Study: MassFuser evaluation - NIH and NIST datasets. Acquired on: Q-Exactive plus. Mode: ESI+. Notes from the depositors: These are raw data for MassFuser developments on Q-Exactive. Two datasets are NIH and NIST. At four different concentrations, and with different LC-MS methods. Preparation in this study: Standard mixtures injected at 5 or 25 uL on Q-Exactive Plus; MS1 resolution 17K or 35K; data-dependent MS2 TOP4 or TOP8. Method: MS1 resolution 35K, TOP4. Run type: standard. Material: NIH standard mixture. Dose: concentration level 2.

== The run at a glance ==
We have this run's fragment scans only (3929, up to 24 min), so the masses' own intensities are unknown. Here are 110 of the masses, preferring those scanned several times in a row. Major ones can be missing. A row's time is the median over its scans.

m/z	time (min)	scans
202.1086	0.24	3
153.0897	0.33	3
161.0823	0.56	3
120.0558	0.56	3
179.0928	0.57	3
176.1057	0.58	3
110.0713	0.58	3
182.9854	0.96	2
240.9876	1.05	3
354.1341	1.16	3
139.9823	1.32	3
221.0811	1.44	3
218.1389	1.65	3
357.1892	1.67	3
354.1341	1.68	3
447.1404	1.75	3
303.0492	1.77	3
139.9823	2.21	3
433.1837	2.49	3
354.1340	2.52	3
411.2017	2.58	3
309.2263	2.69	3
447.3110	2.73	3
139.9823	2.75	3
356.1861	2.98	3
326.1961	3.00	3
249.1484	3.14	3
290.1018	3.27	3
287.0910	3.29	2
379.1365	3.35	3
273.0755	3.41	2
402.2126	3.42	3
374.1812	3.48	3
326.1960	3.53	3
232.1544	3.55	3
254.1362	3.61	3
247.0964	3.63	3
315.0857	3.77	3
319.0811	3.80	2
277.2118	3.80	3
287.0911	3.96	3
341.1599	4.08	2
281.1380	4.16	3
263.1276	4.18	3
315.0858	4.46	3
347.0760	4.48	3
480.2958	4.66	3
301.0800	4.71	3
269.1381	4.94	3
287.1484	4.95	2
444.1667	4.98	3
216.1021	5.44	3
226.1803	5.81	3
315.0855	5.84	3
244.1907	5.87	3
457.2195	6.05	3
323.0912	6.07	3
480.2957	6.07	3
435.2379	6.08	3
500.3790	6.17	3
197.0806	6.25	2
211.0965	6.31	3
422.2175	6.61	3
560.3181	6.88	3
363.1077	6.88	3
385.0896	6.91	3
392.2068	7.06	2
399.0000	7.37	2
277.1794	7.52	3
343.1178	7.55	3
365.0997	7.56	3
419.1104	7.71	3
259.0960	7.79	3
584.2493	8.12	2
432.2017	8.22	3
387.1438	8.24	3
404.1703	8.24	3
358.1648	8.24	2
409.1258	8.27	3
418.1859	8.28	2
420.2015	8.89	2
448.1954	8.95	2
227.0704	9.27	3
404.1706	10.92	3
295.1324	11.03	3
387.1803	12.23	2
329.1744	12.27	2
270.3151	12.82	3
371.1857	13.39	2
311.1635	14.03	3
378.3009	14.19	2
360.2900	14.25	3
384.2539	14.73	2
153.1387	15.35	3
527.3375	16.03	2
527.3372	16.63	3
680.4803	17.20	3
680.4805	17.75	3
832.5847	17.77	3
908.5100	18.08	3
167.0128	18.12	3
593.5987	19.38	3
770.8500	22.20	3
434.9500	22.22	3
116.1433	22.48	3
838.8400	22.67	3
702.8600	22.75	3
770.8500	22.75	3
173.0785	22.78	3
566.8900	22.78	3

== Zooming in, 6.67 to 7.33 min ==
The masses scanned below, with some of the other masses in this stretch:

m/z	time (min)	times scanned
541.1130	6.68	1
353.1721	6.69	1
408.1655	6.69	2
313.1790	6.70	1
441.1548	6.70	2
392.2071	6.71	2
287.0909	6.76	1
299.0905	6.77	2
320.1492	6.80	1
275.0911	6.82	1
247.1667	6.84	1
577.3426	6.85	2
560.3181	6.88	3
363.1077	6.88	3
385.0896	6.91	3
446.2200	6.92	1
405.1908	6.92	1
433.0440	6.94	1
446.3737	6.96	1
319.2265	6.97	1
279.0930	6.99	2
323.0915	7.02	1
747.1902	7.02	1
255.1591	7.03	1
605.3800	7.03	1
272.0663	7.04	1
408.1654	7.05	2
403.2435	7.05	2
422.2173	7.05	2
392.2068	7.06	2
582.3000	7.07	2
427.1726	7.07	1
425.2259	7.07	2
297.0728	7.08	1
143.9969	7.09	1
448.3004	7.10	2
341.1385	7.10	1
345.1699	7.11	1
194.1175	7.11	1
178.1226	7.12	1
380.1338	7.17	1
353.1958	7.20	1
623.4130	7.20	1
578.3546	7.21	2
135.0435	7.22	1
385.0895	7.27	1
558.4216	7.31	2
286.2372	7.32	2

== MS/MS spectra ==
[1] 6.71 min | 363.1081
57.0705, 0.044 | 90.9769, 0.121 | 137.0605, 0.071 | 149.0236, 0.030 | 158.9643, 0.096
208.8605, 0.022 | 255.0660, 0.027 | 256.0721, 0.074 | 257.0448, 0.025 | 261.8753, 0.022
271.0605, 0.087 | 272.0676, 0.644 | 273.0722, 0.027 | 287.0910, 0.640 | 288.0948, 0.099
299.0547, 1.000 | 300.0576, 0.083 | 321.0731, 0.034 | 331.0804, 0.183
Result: Neutral formula C18H18O8 ([M+H]+); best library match methyl asterrate, SMILES COC(=O)c1cc(O)cc(OC)c1Oc1cc(C)cc(O)c1C(=O)OC. Belongs to Benzene and substituted derivatives.
Peak assignments: 255.0660 = C15H11O4+; 257.0448 = C14H9O5+; 271.0605 = C15H11O5+; 272.0676 = C15H12O5+•; 287.0910 = C16H15O5+; 299.0547 = C16H11O6+; 331.0804 = C17H15O7+

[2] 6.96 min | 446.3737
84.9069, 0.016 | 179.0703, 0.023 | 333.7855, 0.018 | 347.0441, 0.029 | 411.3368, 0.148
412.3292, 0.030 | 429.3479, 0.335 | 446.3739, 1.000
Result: Ion formula C27H48N3O2+; adduct and structure open. Estimated probability 0.99.
Peak assignments: 411.3368 = C27H43N2O+; 429.3479 = C27H45N2O2+; 446.3739 = C27H48N3O2+ (precursor)

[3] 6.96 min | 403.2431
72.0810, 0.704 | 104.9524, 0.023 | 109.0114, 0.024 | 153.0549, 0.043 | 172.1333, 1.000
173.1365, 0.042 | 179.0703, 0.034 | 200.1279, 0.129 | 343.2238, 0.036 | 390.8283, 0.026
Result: Ion C19H35N2O7+, likely [M+H]+ of C19H34N2O7; structure open. Estimated probability 0.95. Class: Peptidomimetics.
Peak assignments: 72.0810 = C4H10N+; 153.0549 = C8H9O3+; 172.1333 = C9H18NO2+; 200.1279 = C10H18NO3+

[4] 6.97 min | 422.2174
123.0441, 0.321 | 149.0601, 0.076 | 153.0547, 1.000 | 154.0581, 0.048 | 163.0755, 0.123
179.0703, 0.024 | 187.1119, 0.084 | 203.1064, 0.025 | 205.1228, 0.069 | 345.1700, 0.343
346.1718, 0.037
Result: Putatively [1-(3,4-dihydroxy-5-methoxyphenyl)-7-(3,4-dihydroxyphenyl)heptan-3-yl] acetate (C22H28O7, [M+NH4]+): COc1cc(CCC(CCCCc2ccc(O)c(O)c2)OC(C)=O)cc(O)c1O.
Peak assignments: 123.0441 = C7H7O2+ (*Cc1ccc(O)c(O)c1); 149.0601 = C9H9O2+; 153.0547 = C8H9O3+ (*Cc1cc(O)c(O)c(OC)c1); 163.0755 = C10H11O2+; 179.0703 = C10H11O3+; 187.1119 = C13H15O+; 203.1064 = C13H15O2+; 205.1228 = C13H17O2+; 345.1700 = C20H25O5+ (*C(CCCCc1ccc(O)c(O)c1)CCc1cc(O)c(O)c(OC)c1)

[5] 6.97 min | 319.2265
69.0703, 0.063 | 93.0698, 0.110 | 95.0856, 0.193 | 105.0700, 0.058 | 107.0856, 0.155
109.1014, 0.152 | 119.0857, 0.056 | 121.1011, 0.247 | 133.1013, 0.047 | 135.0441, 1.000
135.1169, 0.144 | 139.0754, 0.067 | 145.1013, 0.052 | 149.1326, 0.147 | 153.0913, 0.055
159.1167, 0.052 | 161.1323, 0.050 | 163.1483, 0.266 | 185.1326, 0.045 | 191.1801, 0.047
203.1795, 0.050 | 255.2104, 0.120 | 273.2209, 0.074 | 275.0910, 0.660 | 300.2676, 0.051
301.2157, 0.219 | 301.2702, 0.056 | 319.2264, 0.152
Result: Ion formula C20H31O3+; adduct and structure open. Estimated probability 0.99.
Peak assignments: 69.0703 = C5H9+; 93.0698 = C7H9+; 95.0856 = C7H11+; 105.0700 = C8H9+; 107.0856 = C8H11+; 109.1014 = C8H13+; 119.0857 = C9H11+; 121.1011 = C9H13+; 133.1013 = C10H13+; 135.0441 = C8H7O2+; 135.1169 = C10H15+; 139.0754 = C8H11O2+; 145.1013 = C11H13+; 149.1326 = C11H17+; 153.0913 = C9H13O2+; 159.1167 = C12H15+; 161.1323 = C12H17+; 163.1483 = C12H19+; 185.1326 = C14H17+; 191.1801 = C14H23+; 203.1795 = C15H23+; 255.2104 = C19H27+; 273.2209 = C19H29O+; 301.2157 = C20H29O2+; 319.2264 = C20H31O3+ (precursor)

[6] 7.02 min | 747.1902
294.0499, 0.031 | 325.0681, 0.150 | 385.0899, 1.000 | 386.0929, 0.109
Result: Ion formula C36H36NaO16+; adduct and structure open. Estimated probability 0.99.
Peak assignments: 325.0681 = C16H14NaO6+; 385.0899 = C18H18NaO8+

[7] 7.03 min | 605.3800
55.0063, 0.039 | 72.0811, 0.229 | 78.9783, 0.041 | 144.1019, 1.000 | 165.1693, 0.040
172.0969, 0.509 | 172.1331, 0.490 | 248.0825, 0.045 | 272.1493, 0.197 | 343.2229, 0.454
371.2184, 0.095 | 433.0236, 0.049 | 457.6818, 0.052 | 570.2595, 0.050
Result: Fragments with one fitting formula: 172.0969 C8H14NO3+, 144.1019 C7H14NO2+, 72.0811 C4H10N+. Ranked ion formulas (unconfirmed): C33H53N2O8+ 0.49. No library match.

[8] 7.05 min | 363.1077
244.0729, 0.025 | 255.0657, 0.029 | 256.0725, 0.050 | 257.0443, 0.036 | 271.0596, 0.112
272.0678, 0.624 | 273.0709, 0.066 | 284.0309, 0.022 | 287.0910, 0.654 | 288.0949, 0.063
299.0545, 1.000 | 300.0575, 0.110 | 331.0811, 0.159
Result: methyl asterrate, C18H18O8, [M+H]+, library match (level 2). SMILES COC(=O)c1cc(O)cc(OC)c1Oc1cc(C)cc(O)c1C(=O)OC. Belongs to Benzenoids / Benzene and substituted derivatives.
Peak assignments: 255.0657 = C15H11O4+; 257.0443 = C14H9O5+; 271.0596 = C15H11O5+; 272.0678 = C15H12O5+•; 287.0910 = C16H15O5+; 299.0545 = C16H11O6+; 331.0811 = C17H15O7+

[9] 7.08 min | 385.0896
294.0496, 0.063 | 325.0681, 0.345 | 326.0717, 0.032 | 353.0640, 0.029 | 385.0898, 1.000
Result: This mass peaks at the same time as that of scan 1, and the two masses fit one molecule, C18H18O8, as [M+H]+ there and [M+Na]+ here. Level 2: methyl asterrate | C18H18O8 | [M+Na]+ | COC(=O)c1cc(O)cc(OC)c1Oc1cc(C)cc(O)c1C(=O)OC.
Peak assignments: 294.0496 = C15H11NaO5+•; 325.0681 = C16H14NaO6+; 353.0640 = C17H14NaO7+; 385.0898 = C18H18NaO8+ (precursor)

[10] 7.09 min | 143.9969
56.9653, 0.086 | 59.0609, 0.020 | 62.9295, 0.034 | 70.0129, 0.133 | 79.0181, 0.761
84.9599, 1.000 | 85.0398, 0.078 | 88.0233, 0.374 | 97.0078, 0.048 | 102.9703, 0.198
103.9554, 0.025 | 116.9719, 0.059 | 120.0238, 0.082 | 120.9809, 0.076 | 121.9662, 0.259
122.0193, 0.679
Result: Fragments with one fitting formula: 79.0181 C5H3O+. Formula: undetermined. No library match.

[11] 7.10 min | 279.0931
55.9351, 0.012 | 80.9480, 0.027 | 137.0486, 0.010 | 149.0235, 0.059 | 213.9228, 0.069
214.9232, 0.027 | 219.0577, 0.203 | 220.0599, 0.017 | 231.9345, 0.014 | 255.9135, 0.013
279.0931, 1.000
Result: Best ion formula, uncertain: C18H16OP+. This scan alone may not settle the call.

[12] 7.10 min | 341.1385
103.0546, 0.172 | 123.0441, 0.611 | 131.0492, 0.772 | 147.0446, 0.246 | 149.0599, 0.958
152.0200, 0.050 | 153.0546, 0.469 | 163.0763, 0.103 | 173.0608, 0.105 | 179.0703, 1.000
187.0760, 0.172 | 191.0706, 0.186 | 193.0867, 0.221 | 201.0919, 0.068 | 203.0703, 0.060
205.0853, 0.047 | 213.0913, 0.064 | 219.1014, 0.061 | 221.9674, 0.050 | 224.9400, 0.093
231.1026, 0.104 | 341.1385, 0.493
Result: Ion formula C20H21O5+; adduct and structure open. Estimated probability 0.98.
Ranked candidates: 18% COc1cc(CCC(=O)C=CCCc2ccc(O)c(O)c2)cc(O)c1O as [M+H-H2O]+; 4% COc1cc(C2CC(O)CC(CCc3ccc(O)c(O)c3)O2)cc(O)c1O as [M+H-2H2O]+; 78% none of these
Peak assignments: 103.0546 = C8H7+; 123.0441 = C7H7O2+; 131.0492 = C9H7O+; 147.0446 = C9H7O2+; 149.0599 = C9H9O2+; 153.0546 = C8H9O3+; 163.0763 = C10H11O2+; 179.0703 = C10H11O3+; 187.0760 = C12H11O2+; 191.0706 = C11H11O3+; 193.0867 = C11H13O3+; 201.0919 = C13H13O2+; 203.0703 = C12H11O3+; 205.0853 = C12H13O3+; 213.0913 = C14H13O2+; 219.1014 = C13H15O3+; 231.1026 = C14H15O3+; 341.1385 = C20H21O5+ (precursor)

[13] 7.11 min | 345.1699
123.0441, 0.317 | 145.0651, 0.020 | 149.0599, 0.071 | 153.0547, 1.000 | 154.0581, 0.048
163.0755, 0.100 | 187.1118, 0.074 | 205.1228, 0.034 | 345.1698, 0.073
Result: Ion formula C20H25O5+; adduct and structure open. Estimated probability 1.00.
Peak assignments: 123.0441 = C7H7O2+; 149.0599 = C9H9O2+; 153.0547 = C8H9O3+; 163.0755 = C10H11O2+; 187.1118 = C13H15O+; 345.1698 = C20H25O5+ (precursor)

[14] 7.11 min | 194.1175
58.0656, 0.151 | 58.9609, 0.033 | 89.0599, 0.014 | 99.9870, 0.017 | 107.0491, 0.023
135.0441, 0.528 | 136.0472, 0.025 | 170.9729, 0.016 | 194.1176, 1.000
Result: Tentatively (4-carboxyphenyl)methyl-trimethylazanium, C[N+](C)(C)Cc1ccc(C(=O)O)cc1 (C11H16NO2, [M]+). Estimated probability 0.57.
Ranked candidates for C11H16NO2 [M]+: 57% (4-carboxyphenyl)methyl-trimethylazanium, C[N+](C)(C)Cc1ccc(C(=O)O)cc1; 6% (3-carboxyphenyl)methyl-trimethylazanium, C[N+](C)(C)Cc1cccc(C(=O)O)c1; 37% none of these
Peak assignments: 58.0656 = C3H8N+; 107.0491 = C7H7O+; 135.0441 = C8H7O2+; 194.1176 = C11H16NO2+ (precursor)

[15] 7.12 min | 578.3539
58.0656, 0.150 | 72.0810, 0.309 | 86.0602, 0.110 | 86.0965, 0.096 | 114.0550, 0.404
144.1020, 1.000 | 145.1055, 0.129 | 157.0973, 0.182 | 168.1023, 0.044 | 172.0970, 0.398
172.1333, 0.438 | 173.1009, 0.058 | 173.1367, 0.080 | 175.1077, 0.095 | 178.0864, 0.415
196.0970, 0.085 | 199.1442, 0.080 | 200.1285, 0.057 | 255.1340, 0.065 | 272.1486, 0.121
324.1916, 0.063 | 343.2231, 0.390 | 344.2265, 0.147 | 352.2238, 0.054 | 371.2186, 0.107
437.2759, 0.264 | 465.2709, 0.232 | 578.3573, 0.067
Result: Tentatively destruxin A, C=CCC1OC(=O)CCNC(=O)C(C)N(C)C(=O)C(C(C)C)N(C)C(=O)C(C(C)CC)NC(=O)C2CCCN2C1=O or a related isomer (C29H47N5O7, [M+H]+). Estimated probability 0.51. Class: Peptidomimetics.
Peak assignments: 58.0656 = C3H8N+; 72.0810 = C4H10N+; 86.0602 = C4H8NO+; 86.0965 = C5H12N+; 114.0550 = C5H8NO2+; 144.1020 = C7H14NO2+; 157.0973 = C7H13N2O2+; 168.1023 = C9H14NO2+; 172.0970 = C8H14NO3+; 172.1333 = C9H18NO2+; 175.1077 = C7H15N2O3+; 178.0864 = C10H12NO2+; 196.0970 = C10H14NO3+; 199.1442 = C10H19N2O2+; 200.1285 = C10H18NO3+; 255.1340 = C12H19N2O4+; 272.1486 = C13H22NO5+; 324.1916 = C16H26N3O4+; 343.2231 = C17H31N2O5+; 352.2238 = C18H30N3O4+; 371.2186 = C18H31N2O6+; 437.2759 = C22H37N4O5+; 465.2709 = C23H37N4O6+; 578.3573 = C29H48N5O7+ (precursor)

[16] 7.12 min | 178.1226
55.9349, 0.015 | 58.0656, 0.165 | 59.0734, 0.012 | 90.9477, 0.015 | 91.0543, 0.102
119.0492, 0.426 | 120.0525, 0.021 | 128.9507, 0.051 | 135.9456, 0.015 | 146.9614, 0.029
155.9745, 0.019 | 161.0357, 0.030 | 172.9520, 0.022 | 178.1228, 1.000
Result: Likely trimethyl(phenacyl)azanium, C[N+](C)(C)CC(=O)c1ccccc1 (C11H16NO, [M]+). This scan alone may not settle the call. Estimated probability 0.72.
Ranked candidates for C11H16NO [M]+: 72% trimethyl(phenacyl)azanium, C[N+](C)(C)CC(=O)c1ccccc1; 28% none of these
Peak assignments: 58.0656 = C3H8N+ dimethyliminium; 91.0543 = C7H7+; 119.0492 = C8H7O+ (*CC(=O)c1ccccc1); 178.1228 = C11H16NO+ (precursor)

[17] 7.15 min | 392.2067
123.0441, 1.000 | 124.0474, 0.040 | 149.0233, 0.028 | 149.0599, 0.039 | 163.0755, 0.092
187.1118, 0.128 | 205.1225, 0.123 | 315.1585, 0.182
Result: Putatively 1,7-bis(3,4-dihydroxyphenyl)heptan-3-yl acetate (C21H26O6, [M+NH4]+): CC(=O)OC(CCCCc1ccc(O)c(O)c1)CCc1ccc(O)c(O)c1. (Phenylpropanoids and polyketides / Diarylheptanoids).
Peak assignments: 123.0441 = C7H7O2+ (*Cc1ccc(O)c(O)c1); 149.0599 = C9H9O2+; 163.0755 = C10H11O2+; 187.1118 = C13H15O+; 205.1225 = C13H17O2+; 315.1585 = C19H23O4+ (*C(CCCCc1ccc(O)c(O)c1)CCc1ccc(O)c(O)c1)

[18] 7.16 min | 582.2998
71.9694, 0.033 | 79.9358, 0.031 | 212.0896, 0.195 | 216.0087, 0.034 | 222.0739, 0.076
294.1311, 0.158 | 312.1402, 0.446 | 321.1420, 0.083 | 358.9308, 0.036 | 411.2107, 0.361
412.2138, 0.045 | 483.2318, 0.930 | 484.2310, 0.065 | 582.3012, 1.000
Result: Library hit: N(C(=O)C(C)O)C(C(=O)OC(C(=O)NC(C(=O)OC(C)C(=O)NC(C(=O)O)C(C)C)C(C)C)C(C)C)C(C)C; C26H45N3O10; [M+Na]+. Compound class: Peptidomimetics.
Peak assignments: 212.0896 = C8H15NNaO4+; 222.0739 = C9H13NNaO4+; 294.1311 = C13H21NNaO5+; 312.1402 = C10H22N3O8+; 321.1420 = C14H22N2NaO5+; 411.2107 = C18H32N2NaO7+; 483.2318 = C21H36N2NaO9+; 582.3012 = C26H45N3NaO10+ (precursor)

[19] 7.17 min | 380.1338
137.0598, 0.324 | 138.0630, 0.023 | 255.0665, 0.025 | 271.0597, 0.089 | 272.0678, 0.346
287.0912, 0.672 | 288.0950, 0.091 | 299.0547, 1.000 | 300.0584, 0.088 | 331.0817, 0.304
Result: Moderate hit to methyl asterrate, COC(=O)c1cc(O)cc(OC)c1Oc1cc(C)cc(O)c1C(=O)OC; C18H18O8 as [M+NH4]+. The formula is firmer than the structure. Compound class: Benzene and substituted derivatives.
Peak assignments: 271.0597 = C15H11O5+; 272.0678 = C15H12O5+•; 287.0912 = C16H15O5+; 299.0547 = C16H11O6+; 331.0817 = C17H15O7+

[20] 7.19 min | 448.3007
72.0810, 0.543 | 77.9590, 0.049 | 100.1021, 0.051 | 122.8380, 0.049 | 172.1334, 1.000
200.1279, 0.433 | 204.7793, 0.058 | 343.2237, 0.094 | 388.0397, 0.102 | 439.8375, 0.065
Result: Best ion formula, uncertain: C21H42N3O7+. Estimated probability 0.70.
Peak assignments: 72.0810 = C4H10N+; 172.1334 = C9H18NO2+; 200.1279 = C10H18NO3+; 343.2237 = C17H31N2O5+

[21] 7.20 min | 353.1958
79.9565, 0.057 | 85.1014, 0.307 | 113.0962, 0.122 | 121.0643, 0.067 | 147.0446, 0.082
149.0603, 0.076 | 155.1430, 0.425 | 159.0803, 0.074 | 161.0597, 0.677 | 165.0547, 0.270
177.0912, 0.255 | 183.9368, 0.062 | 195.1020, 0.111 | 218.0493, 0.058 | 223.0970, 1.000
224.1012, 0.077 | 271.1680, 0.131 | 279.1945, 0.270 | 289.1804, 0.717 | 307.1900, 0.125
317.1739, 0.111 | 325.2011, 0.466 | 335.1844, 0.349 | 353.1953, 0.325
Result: Ion formula C19H29O6+; adduct and structure open. Estimated probability 0.98.
Peak assignments: 85.1014 = C6H13+; 113.0962 = C7H13O+; 121.0643 = C8H9O+; 147.0446 = C9H7O2+; 149.0603 = C9H9O2+; 155.1430 = C10H19O+; 159.0803 = C11H11O+; 161.0597 = C10H9O2+; 165.0547 = C9H9O3+; 177.0912 = C11H13O2+; 195.1020 = C11H15O3+; 223.0970 = C12H15O4+; 279.1945 = C17H27O3+; 289.1804 = C18H25O3+; 307.1900 = C18H27O4+; 317.1739 = C19H25O4+; 325.2011 = C18H29O5+; 335.1844 = C19H27O5+; 353.1953 = C19H29O6+ (precursor)

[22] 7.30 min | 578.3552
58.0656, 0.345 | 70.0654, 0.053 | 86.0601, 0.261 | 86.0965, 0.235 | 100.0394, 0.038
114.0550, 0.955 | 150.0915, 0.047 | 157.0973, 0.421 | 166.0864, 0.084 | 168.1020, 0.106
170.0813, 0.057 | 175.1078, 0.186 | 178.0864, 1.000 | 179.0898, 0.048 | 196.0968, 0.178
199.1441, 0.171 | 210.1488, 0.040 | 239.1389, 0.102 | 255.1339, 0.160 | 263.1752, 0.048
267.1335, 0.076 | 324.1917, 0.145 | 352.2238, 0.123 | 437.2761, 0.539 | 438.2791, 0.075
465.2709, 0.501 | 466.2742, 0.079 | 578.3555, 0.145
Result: Level 2: destruxin A | C29H47N5O7 | [M+H]+ | C=CCC1OC(=O)CCNC(=O)C(C)N(C)C(=O)C(C(C)C)N(C)C(=O)C(C(C)CC)NC(=O)C2CCCN2C1=O Stereochemistry is not determined. Compound class: Organic acids and derivatives / Peptidomimetics.
Peak assignments: 58.0656 = C3H8N+; 70.0654 = C4H8N+; 86.0601 = C4H8NO+; 86.0965 = C5H12N+; 100.0394 = C4H6NO2+; 114.0550 = C5H8NO2+; 150.0915 = C9H12NO+; 157.0973 = C7H13N2O2+; 166.0864 = C9H12NO2+; 168.1020 = C9H14NO2+; 170.0813 = C8H12NO3+; 175.1078 = C7H15N2O3+; 178.0864 = C10H12NO2+; 196.0968 = C10H14NO3+; 199.1441 = C10H19N2O2+; 210.1488 = C12H20NO2+; 239.1389 = C12H19N2O3+; 255.1339 = C12H19N2O4+; 263.1752 = C15H23N2O2+; 267.1335 = C13H19N2O4+; 324.1917 = C16H26N3O4+; 352.2238 = C18H30N3O4+; 437.2761 = C22H37N4O5+; 465.2709 = C23H37N4O6+; 578.3555 = C29H48N5O7+ (precursor)

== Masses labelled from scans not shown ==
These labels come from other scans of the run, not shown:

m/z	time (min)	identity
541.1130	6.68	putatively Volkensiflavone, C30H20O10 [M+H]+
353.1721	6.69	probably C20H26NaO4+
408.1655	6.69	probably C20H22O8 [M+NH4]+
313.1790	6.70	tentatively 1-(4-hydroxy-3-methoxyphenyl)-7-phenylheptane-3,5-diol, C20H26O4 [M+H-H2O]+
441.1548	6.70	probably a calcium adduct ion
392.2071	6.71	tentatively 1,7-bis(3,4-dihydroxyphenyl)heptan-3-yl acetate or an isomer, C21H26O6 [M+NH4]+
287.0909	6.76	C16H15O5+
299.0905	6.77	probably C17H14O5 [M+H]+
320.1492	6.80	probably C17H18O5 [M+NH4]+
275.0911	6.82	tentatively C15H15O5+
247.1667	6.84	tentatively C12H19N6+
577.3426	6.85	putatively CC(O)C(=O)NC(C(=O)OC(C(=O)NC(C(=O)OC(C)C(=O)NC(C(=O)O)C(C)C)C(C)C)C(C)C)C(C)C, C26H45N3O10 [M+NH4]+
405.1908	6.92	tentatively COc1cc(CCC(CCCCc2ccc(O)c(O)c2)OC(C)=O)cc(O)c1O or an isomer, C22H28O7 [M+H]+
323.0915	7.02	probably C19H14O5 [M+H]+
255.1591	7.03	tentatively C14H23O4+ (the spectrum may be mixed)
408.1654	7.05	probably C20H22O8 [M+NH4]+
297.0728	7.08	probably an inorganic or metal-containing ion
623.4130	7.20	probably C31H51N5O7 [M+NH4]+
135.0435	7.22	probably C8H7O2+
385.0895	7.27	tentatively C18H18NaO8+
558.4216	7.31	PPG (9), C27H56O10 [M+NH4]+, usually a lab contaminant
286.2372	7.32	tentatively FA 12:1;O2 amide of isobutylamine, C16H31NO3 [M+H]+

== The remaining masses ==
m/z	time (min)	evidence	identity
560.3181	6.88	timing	probably [M+H]+ of the molecule that gives 577.3426 (C26H45N3O10)
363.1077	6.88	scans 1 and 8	putatively methyl asterrate, C18H18O8 [M+H]+
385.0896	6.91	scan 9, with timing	probably [M+Na]+ of the molecule that gives 363.1077 (putatively methyl asterrate)
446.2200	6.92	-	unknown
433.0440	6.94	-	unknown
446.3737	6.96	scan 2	C27H48N3O2+
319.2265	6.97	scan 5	C20H31O3+
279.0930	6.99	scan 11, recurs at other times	tentatively C18H16OP+ (perhaps background, or a peak's tail)
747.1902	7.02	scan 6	C36H36NaO16+
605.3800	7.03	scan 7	unknown
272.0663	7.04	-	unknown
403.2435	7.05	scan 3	probably C19H34N2O7 [M+H]+
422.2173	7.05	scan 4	putatively [1-(3,4-dihydroxy-5-methoxyphenyl)-7-(3,4-dihydroxyphenyl)heptan-3-yl] acetate, C22H28O7 [M+NH4]+
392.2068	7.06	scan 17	putatively 1,7-bis(3,4-dihydroxyphenyl)heptan-3-yl acetate, C21H26O6 [M+NH4]+
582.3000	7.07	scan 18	putatively CC(O)C(=O)NC(C(=O)OC(C(=O)NC(C(=O)OC(C)C(=O)NC(C(=O)O)C(C)C)C(C)C)C(C)C)C(C)C, C26H45N3O10 [M+Na]+
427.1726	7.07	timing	probably [M+Na]+ of the molecule that gives 422.2173 (C22H28O7)
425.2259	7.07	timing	probably [M+Na]+ of the molecule that gives 403.2435 (C19H34N2O7)
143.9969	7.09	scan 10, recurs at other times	unknown (perhaps background, or a peak's tail)
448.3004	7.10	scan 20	tentatively C21H42N3O7+
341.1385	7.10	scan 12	C20H21O5+
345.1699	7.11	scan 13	C20H25O5+
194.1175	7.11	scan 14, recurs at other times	tentatively (4-carboxyphenyl)methyl-trimethylazanium, C11H16NO2 [M]+, usually a lab contaminant (perhaps background, or a peak's tail)
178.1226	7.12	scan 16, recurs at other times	likely trimethyl(phenacyl)azanium, C11H16NO [M]+ (perhaps background, or a peak's tail)
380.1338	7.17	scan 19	tentatively methyl asterrate or an isomer, C18H18O8 [M+NH4]+
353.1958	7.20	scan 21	C19H29O6+
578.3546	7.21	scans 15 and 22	putatively destruxin A or an isomer, C29H47N5O7 [M+H]+

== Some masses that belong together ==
- At 6.85 min, 2 masses probably come from one molecule, putatively CC(O)C(=O)NC(C(=O)OC(C(=O)NC(C(=O)OC(C)C(=O)NC(C(=O)O)C(C)C)C(C)C)C(C)C)C(C)C (C26H45N3O10): 577.3426 [M+NH4]+ and 560.3181 [M+H]+.
- At 6.88 min, 2 masses probably come from one molecule, putatively methyl asterrate (C18H18O8): 363.1077 [M+H]+ and 385.0896 [M+Na]+.
- At 7.05 min, 2 masses probably come from one molecule, C19H34N2O7: 403.2435 [M+H]+ and 425.2259 [M+Na]+.
- At 7.05 min, 2 masses probably come from one molecule, putatively [1-(3,4-dihydroxy-5-methoxyphenyl)-7-(3,4-dihydroxyphenyl)heptan-3-yl] acetate (C22H28O7): 422.2173 [M+NH4]+ and 427.1726 [M+Na]+.